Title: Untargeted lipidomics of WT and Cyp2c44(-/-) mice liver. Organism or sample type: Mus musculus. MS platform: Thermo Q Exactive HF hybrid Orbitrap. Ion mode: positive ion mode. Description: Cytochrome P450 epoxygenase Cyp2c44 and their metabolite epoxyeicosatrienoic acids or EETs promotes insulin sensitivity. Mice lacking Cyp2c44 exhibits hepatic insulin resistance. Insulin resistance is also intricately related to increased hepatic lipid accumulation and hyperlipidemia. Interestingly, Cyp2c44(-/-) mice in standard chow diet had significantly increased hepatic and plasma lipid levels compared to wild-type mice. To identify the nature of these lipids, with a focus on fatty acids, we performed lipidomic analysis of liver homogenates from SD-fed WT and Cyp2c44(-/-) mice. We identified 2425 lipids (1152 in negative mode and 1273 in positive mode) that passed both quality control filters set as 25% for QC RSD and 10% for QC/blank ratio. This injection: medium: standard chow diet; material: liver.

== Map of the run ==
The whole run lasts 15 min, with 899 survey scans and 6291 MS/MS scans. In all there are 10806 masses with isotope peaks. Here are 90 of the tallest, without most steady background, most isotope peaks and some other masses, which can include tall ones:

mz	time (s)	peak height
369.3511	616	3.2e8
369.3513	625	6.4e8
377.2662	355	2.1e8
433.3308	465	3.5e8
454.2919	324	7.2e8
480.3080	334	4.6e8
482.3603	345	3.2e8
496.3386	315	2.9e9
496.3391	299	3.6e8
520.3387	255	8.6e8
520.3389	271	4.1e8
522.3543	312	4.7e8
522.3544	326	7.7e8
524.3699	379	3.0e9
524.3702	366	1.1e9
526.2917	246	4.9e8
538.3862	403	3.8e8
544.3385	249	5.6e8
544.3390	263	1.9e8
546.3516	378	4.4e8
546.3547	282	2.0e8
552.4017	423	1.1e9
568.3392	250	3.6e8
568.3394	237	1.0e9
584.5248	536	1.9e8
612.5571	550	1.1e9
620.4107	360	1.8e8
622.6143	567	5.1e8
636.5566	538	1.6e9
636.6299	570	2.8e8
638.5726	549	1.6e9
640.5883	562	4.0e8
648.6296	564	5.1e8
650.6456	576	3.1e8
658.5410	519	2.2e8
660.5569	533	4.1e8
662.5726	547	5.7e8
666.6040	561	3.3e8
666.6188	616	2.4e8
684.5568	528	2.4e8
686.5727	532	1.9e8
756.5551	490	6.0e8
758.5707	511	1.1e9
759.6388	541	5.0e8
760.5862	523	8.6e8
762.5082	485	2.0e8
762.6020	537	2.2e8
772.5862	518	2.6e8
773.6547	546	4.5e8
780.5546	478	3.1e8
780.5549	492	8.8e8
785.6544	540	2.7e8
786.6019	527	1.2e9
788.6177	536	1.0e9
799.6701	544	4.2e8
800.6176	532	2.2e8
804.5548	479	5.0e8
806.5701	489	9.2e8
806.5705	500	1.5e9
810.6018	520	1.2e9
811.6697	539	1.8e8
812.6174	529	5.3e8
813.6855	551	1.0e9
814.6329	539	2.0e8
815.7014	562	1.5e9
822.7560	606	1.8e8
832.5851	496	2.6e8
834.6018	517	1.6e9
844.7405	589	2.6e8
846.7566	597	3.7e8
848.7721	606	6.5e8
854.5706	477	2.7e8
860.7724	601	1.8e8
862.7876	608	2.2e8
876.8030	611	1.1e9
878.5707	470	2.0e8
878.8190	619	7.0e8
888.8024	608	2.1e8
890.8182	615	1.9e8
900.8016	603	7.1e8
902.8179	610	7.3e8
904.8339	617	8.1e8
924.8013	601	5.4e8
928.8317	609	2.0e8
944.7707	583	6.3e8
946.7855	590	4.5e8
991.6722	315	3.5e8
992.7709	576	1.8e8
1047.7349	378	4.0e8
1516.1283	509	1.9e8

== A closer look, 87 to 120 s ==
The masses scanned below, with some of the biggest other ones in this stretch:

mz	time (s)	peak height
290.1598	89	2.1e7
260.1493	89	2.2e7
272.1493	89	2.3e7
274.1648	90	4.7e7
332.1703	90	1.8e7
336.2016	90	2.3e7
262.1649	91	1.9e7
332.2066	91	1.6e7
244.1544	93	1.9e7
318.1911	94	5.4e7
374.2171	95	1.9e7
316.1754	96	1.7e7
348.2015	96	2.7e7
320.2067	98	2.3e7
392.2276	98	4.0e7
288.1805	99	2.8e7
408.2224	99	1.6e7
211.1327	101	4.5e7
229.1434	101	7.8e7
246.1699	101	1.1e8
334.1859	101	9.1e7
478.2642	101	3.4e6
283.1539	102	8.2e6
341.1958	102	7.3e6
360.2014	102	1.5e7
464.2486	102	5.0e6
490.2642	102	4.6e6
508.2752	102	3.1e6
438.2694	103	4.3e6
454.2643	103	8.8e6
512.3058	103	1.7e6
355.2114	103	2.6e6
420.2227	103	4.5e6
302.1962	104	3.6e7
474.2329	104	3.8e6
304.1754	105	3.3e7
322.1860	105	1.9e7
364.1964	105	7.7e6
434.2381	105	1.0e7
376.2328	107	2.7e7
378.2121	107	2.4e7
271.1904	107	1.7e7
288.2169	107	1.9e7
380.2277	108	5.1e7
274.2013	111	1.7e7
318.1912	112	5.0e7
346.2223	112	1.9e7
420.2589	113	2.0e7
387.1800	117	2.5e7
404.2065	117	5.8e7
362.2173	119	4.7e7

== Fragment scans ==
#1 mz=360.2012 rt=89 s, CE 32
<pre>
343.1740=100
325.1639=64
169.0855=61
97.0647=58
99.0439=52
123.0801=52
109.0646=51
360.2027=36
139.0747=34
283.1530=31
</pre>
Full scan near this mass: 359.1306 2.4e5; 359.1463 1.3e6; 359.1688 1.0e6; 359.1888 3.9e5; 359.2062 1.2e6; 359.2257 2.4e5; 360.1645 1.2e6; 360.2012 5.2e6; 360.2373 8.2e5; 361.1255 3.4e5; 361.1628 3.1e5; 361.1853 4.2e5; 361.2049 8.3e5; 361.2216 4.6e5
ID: Fragments: 343.1740 C17H27O7+, 325.1639 C17H25O6+, 169.0855 C9H13O3+, 109.0646 C7H9O+, 99.0439 C5H7O2+, 97.0647 C6H9O+. Likely formula C17H26O7 ([M+NH4]+, ion C17H30NO7+). (p = 0.94)

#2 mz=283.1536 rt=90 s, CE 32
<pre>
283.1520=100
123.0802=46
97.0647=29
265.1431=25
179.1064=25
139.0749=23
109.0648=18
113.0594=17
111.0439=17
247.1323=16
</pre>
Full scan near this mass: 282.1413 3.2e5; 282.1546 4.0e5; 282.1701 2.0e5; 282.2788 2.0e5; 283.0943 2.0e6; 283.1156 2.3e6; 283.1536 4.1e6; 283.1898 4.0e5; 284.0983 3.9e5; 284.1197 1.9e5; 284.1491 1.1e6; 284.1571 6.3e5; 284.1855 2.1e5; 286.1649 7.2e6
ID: Peaks explained: 265.1431 C15H21O4+, 179.1064 C11H15O2+, 97.0647 C6H9O+. Ion formula C15H23O5+; adduct and structure open. (p = 0.97)

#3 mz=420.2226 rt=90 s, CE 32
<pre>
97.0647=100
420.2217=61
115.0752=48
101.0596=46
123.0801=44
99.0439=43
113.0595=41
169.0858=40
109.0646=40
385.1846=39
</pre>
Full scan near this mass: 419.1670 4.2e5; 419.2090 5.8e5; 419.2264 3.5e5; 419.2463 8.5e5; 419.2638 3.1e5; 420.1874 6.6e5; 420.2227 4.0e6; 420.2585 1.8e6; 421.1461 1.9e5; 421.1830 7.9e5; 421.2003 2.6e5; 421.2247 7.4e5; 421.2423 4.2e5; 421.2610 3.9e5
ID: Assigned ions: 115.0752 C6H11O2+, 101.0596 C5H9O2+, 99.0439 C5H7O2+, 97.0647 C6H9O+. Best ion formula, uncertain: C19H34NO9+. (p = 0.71)

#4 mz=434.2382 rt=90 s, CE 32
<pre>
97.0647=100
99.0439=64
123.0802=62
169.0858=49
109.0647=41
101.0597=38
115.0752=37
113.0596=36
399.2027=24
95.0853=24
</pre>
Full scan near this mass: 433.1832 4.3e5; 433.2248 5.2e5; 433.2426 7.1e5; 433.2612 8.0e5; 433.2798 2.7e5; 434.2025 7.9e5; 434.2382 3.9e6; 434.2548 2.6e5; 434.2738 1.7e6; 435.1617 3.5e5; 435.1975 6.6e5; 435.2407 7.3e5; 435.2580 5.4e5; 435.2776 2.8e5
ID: Assigned ions: 99.0439 C5H7O2+, 97.0647 C6H9O+. Best ion formula, uncertain: C20H36NO9+. (p = 0.62)

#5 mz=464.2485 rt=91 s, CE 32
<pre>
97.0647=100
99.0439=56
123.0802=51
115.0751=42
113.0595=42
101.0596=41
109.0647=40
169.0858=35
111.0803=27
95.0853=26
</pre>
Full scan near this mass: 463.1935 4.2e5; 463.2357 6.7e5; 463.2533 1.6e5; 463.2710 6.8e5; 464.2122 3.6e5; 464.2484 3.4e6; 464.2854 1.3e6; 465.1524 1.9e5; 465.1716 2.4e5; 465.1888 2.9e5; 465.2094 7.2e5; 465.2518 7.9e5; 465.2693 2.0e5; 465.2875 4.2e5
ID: Best ion formula, uncertain: C21H38NO10+. The call may need more than this one scan. (p = 0.51)

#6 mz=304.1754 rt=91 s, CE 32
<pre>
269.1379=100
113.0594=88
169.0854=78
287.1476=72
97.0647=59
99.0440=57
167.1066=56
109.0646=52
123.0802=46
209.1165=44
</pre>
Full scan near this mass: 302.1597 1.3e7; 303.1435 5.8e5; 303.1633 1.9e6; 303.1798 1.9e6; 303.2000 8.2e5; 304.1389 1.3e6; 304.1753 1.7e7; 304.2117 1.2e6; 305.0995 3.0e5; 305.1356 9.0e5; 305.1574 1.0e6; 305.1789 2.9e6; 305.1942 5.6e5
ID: Fragment formulas: 269.1379 C14H21O5+, 169.0854 C9H13O3+, 113.0594 C6H9O2+. Likely formula C14H22O6 ([M+NH4]+, ion C14H26NO6+). (p = 0.94)

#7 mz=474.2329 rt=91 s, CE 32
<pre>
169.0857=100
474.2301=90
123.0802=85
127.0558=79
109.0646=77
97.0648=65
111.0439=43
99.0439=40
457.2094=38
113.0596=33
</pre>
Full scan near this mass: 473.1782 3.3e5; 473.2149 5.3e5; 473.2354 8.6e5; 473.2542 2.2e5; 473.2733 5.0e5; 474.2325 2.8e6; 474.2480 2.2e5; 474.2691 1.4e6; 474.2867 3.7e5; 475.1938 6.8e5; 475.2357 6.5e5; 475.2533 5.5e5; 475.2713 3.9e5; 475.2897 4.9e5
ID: Unknown.

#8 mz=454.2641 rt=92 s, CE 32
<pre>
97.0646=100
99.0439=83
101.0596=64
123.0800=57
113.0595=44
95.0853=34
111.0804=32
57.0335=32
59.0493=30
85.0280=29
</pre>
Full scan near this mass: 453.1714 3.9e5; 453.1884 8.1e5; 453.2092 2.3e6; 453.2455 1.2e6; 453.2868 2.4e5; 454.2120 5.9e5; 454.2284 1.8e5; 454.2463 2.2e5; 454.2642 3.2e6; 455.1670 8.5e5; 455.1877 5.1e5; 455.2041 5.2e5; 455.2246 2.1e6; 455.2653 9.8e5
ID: Assigned ions: 113.0595 C6H9O2+, 111.0804 C7H11O+, 101.0596 C5H9O2+, 99.0439 C5H7O2+, 97.0646 C6H9O+, 95.0853 C7H11+. Likely formula C20H36O10 ([M+NH4]+, ion C20H40NO10+). (p = 0.83)

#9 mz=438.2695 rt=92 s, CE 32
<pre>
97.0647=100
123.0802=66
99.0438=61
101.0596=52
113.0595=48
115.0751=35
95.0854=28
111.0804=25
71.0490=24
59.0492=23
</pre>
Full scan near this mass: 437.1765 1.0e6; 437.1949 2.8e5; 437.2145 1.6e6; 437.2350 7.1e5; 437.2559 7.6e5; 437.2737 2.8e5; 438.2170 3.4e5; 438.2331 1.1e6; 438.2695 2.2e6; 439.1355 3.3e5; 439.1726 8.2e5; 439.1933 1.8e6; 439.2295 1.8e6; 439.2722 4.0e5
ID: Peaks explained: 101.0596 C5H9O2+, 99.0438 C5H7O2+, 97.0647 C6H9O+. Likely formula C20H36O9 ([M+NH4]+, ion C20H40NO9+). (p = 0.79)

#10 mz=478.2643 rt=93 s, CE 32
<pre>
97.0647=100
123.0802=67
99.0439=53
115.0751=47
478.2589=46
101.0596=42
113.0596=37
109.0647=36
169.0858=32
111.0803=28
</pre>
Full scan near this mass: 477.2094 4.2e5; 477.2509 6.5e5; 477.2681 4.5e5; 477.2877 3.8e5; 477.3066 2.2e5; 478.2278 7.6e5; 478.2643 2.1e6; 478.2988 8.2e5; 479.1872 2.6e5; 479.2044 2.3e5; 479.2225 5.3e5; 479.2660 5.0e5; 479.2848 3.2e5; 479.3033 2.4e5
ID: Best ion formula, uncertain: C22H40NO10+. This ion alone may not settle the call. (p = 0.64)

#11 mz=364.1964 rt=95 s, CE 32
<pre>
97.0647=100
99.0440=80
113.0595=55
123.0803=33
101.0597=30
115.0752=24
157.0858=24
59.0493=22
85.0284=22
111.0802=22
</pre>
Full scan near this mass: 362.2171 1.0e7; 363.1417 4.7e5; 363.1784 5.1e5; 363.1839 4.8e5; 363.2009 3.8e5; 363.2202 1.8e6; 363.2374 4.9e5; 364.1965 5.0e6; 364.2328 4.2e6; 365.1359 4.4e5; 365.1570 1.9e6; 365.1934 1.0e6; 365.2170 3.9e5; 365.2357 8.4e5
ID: Peaks explained: 157.0858 C8H13O3+, 115.0752 C6H11O2+, 113.0595 C6H9O2+, 101.0597 C5H9O2+, 99.0440 C5H7O2+, 97.0647 C6H9O+. Likely formula C16H26O8 ([M+NH4]+, ion C16H30NO8+). (p = 0.71)

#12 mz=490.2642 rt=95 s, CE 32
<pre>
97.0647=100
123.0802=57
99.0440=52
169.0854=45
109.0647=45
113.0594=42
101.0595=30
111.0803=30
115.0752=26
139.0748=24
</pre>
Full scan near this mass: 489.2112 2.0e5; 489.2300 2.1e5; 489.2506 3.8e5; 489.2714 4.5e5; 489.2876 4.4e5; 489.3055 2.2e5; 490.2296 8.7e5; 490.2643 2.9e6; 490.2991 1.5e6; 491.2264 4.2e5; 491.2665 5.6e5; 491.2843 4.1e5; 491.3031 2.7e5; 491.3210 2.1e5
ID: Peaks explained: 169.0854 C9H13O3+, 99.0440 C5H7O2+, 97.0647 C6H9O+. Best ion formula, uncertain: C23H40NO10+. (p = 0.57)

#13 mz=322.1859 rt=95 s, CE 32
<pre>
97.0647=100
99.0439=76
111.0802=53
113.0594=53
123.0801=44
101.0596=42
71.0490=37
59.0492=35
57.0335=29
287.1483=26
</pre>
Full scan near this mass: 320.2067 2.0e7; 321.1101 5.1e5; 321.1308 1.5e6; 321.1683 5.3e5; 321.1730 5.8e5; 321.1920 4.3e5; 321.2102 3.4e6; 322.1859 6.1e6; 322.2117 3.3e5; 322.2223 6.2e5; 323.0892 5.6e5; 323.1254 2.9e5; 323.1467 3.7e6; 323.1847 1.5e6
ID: Assigned product ions: 113.0594 C6H9O2+, 111.0802 C7H11O+, 101.0596 C5H9O2+, 99.0439 C5H7O2+, 97.0647 C6H9O+, 71.0490 C4H7O+. Likely formula C14H24O7 ([M+NH4]+, ion C14H28NO7+). (p = 0.73)

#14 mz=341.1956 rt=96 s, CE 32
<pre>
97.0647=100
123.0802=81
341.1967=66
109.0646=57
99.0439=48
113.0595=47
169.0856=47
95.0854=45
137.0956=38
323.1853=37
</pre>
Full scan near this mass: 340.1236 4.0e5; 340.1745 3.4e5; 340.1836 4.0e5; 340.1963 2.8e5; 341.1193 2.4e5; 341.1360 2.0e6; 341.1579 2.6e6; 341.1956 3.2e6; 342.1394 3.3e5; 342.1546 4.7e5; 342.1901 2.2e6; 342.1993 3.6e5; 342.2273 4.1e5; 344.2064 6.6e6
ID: Assigned ions: 109.0646 C7H9O+, 99.0439 C5H7O2+, 97.0647 C6H9O+. Best ion formula, uncertain: C18H29O6+. (p = 0.80) The spectrum may be mixed.

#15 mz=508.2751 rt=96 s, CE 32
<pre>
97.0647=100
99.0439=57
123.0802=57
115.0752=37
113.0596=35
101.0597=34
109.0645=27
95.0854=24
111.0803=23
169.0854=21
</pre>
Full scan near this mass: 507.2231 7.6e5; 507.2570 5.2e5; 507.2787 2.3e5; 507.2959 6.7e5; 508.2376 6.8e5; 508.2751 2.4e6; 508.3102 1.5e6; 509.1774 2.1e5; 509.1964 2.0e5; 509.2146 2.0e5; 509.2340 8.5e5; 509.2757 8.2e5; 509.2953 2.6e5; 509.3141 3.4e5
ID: Fragments: 115.0752 C6H11O2+, 99.0439 C5H7O2+, 97.0647 C6H9O+. Best ion formula, uncertain: C23H42NO11+. (p = 0.56)

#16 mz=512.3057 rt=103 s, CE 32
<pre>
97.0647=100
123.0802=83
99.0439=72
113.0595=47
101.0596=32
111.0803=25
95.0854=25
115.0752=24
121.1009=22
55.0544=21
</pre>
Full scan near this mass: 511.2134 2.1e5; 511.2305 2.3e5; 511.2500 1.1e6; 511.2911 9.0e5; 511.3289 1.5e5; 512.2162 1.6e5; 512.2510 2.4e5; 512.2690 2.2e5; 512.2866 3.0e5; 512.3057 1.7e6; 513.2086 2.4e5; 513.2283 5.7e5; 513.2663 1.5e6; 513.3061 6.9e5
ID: Best ion formula, uncertain: C23H46NO11+. This ion alone may not settle the call. (p = 0.58)

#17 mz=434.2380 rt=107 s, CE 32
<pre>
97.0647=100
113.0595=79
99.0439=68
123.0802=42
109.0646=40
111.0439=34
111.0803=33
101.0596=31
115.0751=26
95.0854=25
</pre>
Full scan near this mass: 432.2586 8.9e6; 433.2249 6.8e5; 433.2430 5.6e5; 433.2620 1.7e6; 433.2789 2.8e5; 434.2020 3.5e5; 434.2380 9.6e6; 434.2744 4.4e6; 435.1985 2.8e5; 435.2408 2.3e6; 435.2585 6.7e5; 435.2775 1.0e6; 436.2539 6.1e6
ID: Best ion formula, uncertain: C20H36NO9+. (p = 0.62)

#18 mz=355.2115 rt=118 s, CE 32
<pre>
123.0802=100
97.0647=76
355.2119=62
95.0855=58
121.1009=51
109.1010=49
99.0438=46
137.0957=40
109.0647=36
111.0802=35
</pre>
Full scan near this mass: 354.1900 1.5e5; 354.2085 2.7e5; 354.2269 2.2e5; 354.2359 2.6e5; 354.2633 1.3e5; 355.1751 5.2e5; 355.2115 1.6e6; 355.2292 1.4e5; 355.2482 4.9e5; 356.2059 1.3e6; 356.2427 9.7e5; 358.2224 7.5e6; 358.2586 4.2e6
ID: Fragment formulas: 109.1010 C8H13+, 97.0647 C6H9O+, 95.0855 C7H11+. Ion formula C19H31O6+; adduct and structure open. (p = 0.98)

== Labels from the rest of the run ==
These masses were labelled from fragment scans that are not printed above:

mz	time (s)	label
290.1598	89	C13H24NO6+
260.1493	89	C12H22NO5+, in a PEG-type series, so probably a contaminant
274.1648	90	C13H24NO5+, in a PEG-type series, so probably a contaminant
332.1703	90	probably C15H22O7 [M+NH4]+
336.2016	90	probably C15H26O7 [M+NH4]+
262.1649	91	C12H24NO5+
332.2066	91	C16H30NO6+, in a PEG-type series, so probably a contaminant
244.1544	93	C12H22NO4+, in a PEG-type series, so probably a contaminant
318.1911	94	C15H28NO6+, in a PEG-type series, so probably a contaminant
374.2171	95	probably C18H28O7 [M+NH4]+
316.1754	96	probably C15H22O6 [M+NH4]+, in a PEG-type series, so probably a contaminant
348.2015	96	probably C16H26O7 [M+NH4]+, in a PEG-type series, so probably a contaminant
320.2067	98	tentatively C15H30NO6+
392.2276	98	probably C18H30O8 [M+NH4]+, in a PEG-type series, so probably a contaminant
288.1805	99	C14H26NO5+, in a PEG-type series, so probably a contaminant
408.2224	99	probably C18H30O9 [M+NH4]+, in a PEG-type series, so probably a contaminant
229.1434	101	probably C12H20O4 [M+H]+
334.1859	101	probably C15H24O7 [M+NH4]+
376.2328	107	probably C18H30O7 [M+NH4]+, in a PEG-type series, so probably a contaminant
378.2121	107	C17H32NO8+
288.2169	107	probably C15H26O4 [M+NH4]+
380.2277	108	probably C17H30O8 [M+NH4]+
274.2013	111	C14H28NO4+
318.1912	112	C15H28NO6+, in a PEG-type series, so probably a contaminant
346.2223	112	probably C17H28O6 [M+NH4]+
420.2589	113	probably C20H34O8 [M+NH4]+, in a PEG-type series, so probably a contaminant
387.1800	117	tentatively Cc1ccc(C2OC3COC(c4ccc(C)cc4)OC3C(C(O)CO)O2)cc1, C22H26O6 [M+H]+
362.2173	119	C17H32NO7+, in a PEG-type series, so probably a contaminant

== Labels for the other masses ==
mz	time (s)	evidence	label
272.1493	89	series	probably an ethoxylated polymer, in a series with steps of C2H4O
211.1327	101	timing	probably [M+H-H2O]+ of the molecule that gives 229.1434 (C12H20O4)
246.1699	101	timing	probably [M+NH4]+ of the molecule that gives 229.1434 (C12H20O4)
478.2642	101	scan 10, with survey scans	probably an isotope peak of 476.2657, and not the ion that its scan alone suggests
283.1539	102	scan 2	C15H23O5+
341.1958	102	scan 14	tentatively C18H29O6+ (the spectrum may be mixed)
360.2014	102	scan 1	probably C17H26O7 [M+NH4]+, in a PEG-type series, so probably a contaminant
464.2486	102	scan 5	tentatively C21H38NO10+
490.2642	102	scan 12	tentatively C23H40NO10+
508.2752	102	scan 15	tentatively C23H42NO11+
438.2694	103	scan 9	probably C20H36O9 [M+NH4]+
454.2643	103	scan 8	probably C20H36O10 [M+NH4]+
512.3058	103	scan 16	tentatively C23H46NO11+
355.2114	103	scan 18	C19H31O6+
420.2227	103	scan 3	tentatively C19H34NO9+
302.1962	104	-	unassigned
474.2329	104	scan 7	unassigned
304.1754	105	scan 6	probably C14H22O6 [M+NH4]+, in a PEG-type series, so probably a contaminant
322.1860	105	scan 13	probably C14H24O7 [M+NH4]+
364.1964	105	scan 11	probably C16H26O8 [M+NH4]+, in a PEG-type series, so probably a contaminant
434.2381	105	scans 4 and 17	tentatively C20H36NO9+
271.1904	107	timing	probably [M+H]+ of the molecule that gives 288.2169 (C15H26O4)
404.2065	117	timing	probably [M+NH4]+ of the molecule that gives 387.1800 (C22H26O6)

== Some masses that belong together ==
- At 101 s, 3 masses probably come from one molecule, C12H20O4: 229.1434 [M+H]+, 246.1699 [M+NH4]+ and 211.1327 [M+H-H2O]+.
- At 107 s, 2 masses probably come from one molecule, C15H26O4: 288.2169 [M+NH4]+ and 271.1904 [M+H]+.
- At 117 s, 2 masses probably come from one molecule, tentatively Cc1ccc(C2OC3COC(c4ccc(C)cc4)OC3C(C(O)CO)O2)cc1 (C22H26O6): 387.1800 [M+H]+ and 404.2065 [M+NH4]+.